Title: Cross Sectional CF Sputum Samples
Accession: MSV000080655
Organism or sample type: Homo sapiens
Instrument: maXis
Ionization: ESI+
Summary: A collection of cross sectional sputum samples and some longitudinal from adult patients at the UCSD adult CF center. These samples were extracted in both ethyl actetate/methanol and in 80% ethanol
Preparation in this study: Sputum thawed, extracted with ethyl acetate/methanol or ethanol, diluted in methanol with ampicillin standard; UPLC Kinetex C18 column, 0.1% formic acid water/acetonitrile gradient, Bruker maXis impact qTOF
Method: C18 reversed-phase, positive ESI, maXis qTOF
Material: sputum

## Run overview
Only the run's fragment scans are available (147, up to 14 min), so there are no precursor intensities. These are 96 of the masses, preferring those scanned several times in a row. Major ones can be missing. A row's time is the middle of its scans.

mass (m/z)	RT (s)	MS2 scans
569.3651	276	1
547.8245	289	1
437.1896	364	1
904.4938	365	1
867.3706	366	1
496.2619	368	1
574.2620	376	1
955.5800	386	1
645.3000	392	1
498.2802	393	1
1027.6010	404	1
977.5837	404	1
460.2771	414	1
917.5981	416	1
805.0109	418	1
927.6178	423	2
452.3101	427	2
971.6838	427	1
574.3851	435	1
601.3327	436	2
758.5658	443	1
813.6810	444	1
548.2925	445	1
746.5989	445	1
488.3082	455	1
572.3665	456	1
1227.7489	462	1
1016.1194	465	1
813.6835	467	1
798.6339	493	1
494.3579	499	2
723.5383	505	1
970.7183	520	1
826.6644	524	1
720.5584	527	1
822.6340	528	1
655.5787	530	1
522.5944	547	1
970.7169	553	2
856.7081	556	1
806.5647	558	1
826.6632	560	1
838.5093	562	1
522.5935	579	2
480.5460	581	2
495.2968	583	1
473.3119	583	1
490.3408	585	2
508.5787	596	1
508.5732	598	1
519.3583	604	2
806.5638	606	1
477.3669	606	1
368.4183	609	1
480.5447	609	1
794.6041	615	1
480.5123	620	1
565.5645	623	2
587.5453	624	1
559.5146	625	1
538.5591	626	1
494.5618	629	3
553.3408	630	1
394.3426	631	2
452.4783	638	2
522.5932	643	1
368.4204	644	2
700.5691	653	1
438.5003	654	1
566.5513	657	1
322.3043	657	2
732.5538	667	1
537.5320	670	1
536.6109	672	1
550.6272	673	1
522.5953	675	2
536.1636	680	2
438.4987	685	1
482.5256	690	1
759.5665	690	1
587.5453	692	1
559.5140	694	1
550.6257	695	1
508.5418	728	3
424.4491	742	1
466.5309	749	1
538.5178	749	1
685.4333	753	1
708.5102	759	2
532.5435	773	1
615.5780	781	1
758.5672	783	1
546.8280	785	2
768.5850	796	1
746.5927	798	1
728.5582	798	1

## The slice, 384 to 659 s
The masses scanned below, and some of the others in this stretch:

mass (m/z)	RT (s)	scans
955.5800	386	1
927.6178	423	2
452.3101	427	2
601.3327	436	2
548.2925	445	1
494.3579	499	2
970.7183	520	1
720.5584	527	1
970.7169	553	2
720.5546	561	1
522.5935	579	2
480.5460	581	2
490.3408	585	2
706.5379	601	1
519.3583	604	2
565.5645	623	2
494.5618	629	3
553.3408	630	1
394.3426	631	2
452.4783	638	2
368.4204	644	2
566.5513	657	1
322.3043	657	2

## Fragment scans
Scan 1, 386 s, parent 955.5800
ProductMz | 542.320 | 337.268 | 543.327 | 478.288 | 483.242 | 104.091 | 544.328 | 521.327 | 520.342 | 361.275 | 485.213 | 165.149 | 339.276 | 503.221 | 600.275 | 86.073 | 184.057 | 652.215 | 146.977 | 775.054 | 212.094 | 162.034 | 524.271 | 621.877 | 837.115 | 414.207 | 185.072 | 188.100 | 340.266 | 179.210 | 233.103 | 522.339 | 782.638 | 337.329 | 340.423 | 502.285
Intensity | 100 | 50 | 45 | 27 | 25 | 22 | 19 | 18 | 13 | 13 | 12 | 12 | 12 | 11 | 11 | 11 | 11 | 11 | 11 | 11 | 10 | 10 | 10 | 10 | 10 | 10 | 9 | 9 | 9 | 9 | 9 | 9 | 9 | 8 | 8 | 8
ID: Tentative composition C46H89N2O14P2+. Another ion of the same compound would help confirm this.
Peak formulas, by exact mass: m/z 212.094 C13H12N2O+•; m/z 233.103 C10H17O6+; m/z 337.268 C16H37N2O5+; m/z 339.276 C16H40N2O3P+; m/z 414.207 C27H28NO3+

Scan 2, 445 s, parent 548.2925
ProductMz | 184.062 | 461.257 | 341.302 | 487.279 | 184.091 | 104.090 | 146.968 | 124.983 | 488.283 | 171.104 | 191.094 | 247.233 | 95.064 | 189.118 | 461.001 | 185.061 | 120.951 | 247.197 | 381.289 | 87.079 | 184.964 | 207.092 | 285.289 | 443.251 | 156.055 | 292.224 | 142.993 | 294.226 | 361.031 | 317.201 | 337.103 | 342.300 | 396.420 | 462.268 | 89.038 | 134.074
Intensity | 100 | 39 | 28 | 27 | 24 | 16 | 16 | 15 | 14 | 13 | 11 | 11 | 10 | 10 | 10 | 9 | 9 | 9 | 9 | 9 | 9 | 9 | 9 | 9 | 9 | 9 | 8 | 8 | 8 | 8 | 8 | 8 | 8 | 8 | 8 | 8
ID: Tentatively the lipid LPS 18:0 (C24H48NO9P, [M+Na]+). This scan alone may not settle the call.
Peak formulas, by exact mass: m/z 87.079 C5H11O+; m/z 89.038 C7H5+; m/z 171.104 C12H13N+•; m/z 191.094 C11H13NO2+•; m/z 292.224 C16H31NNaO2+; m/z 294.226 C14H32NO5+; m/z 342.300 C20H40NO3+; m/z 487.279 C23H45NaO7P+ (loss of CH3NO2)

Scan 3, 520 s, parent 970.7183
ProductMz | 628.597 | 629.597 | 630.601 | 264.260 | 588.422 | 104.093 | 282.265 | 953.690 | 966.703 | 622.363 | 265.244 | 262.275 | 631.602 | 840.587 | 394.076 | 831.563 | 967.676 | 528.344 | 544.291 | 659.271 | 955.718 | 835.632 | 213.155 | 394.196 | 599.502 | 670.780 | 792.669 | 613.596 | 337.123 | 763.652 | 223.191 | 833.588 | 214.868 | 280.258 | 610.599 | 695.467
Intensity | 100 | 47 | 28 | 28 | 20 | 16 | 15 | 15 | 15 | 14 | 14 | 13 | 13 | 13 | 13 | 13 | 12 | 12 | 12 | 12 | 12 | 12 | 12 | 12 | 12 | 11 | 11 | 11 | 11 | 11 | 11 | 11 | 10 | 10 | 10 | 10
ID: Probably Hex2Cer 42:3;O2, C54H99NO13, as [M+H]+.

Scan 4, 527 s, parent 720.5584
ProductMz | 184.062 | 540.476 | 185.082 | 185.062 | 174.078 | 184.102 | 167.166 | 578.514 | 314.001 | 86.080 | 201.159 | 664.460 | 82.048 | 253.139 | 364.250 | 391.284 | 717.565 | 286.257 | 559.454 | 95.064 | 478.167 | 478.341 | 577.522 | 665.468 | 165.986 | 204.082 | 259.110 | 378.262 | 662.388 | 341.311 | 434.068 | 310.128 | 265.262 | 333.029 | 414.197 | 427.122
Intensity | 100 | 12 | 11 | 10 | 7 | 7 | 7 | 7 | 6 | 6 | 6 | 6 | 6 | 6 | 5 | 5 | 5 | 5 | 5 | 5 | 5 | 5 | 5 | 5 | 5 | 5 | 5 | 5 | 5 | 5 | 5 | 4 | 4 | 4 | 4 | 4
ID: Tentative composition C39H79NO8P+. This scan alone may not settle the call.

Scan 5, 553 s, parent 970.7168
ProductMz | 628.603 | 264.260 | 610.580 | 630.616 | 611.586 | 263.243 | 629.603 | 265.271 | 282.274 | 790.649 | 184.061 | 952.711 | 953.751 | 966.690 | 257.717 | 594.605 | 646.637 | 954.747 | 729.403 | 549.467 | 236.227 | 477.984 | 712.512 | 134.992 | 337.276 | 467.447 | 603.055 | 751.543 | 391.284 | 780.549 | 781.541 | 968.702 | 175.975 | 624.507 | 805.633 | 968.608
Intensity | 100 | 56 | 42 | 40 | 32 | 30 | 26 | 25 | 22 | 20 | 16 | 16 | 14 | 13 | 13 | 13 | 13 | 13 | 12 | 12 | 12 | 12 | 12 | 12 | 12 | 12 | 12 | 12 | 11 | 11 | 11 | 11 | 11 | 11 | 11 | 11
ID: Probably Hex2Cer 42:3;O2, C54H99NO13, as [M+H]+.
Peak formulas, by exact mass: m/z 134.992 C3H3O6+; m/z 391.284 C24H39O4+; m/z 467.447 C30H59O3+; m/z 610.580 C38H76NO4+; m/z 624.507 C33H70NO9+; m/z 628.603 C42H78NO2+; m/z 630.616 C42H80NO2+; m/z 646.637 C47H82+•; m/z 712.512 C40H72O10+•; m/z 780.549 C40H78NO13+; m/z 781.541 C44H77O11+; m/z 805.633 C52H85O6+; m/z 952.711 C54H98NO12+ (loss of H2O)

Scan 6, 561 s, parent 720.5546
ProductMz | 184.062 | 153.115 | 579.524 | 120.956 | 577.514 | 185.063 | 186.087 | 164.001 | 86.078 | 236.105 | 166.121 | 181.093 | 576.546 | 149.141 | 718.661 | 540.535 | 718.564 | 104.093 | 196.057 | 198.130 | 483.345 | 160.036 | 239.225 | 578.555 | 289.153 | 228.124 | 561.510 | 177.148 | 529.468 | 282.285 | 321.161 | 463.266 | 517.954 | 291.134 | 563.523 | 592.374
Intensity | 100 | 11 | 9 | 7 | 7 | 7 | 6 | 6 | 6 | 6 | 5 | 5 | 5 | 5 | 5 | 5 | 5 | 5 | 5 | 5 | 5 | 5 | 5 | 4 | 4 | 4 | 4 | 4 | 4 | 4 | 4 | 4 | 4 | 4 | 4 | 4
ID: Tentative composition C39H79NO8P+.

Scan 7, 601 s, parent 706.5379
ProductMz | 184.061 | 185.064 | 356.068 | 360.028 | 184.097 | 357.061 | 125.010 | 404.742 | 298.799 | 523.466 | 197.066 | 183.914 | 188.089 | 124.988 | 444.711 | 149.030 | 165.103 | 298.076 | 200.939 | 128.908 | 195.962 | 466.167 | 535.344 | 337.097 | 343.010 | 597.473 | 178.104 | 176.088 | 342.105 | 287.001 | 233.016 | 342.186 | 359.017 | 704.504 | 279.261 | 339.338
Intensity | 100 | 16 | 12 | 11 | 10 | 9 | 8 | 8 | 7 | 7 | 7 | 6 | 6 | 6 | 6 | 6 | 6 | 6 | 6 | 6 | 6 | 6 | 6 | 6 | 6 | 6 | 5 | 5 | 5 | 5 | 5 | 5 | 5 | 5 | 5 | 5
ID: Tentatively the lipid PC 30:0 (C38H76NO8P, [M+H]+). This scan alone may not settle the call.
Peak formulas, by exact mass: m/z 184.097 C9H14NO3+

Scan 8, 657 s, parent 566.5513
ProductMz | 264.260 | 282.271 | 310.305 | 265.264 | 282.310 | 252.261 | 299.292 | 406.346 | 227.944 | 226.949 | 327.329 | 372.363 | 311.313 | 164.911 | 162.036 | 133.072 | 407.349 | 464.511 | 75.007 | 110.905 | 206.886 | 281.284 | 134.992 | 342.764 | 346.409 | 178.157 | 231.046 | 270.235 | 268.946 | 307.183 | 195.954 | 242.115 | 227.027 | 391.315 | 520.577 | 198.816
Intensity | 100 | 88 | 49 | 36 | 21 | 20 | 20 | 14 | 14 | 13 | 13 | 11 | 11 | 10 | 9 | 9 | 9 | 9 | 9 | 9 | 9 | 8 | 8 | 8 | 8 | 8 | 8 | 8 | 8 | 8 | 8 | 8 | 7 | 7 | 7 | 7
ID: Tentative composition C36H72NO3+. Some main peaks are unassigned, so the spectrum may be mixed.

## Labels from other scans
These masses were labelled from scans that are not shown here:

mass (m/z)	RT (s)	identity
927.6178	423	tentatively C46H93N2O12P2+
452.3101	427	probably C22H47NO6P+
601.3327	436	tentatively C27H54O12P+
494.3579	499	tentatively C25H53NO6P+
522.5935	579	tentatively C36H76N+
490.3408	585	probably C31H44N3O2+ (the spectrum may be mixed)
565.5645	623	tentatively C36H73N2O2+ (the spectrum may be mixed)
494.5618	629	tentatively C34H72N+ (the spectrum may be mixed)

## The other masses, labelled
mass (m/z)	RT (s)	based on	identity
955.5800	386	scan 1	tentatively C46H89N2O14P2+
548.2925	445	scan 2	tentatively LPS 18:0, C24H48NO9P [M+Na]+
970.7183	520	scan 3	likely Hex2Cer 42:3;O2, C54H99NO13 [M+H]+
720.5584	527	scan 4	tentatively C39H79NO8P+
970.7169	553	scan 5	likely Hex2Cer 42:3;O2, C54H99NO13 [M+H]+
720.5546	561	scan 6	tentatively C39H79NO8P+
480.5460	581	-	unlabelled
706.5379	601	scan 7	tentatively PC 30:0, C38H76NO8P [M+H]+
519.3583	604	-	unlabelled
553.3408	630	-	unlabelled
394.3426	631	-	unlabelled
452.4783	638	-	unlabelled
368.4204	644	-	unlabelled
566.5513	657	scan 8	tentatively C36H72NO3+ (the spectrum may be mixed)
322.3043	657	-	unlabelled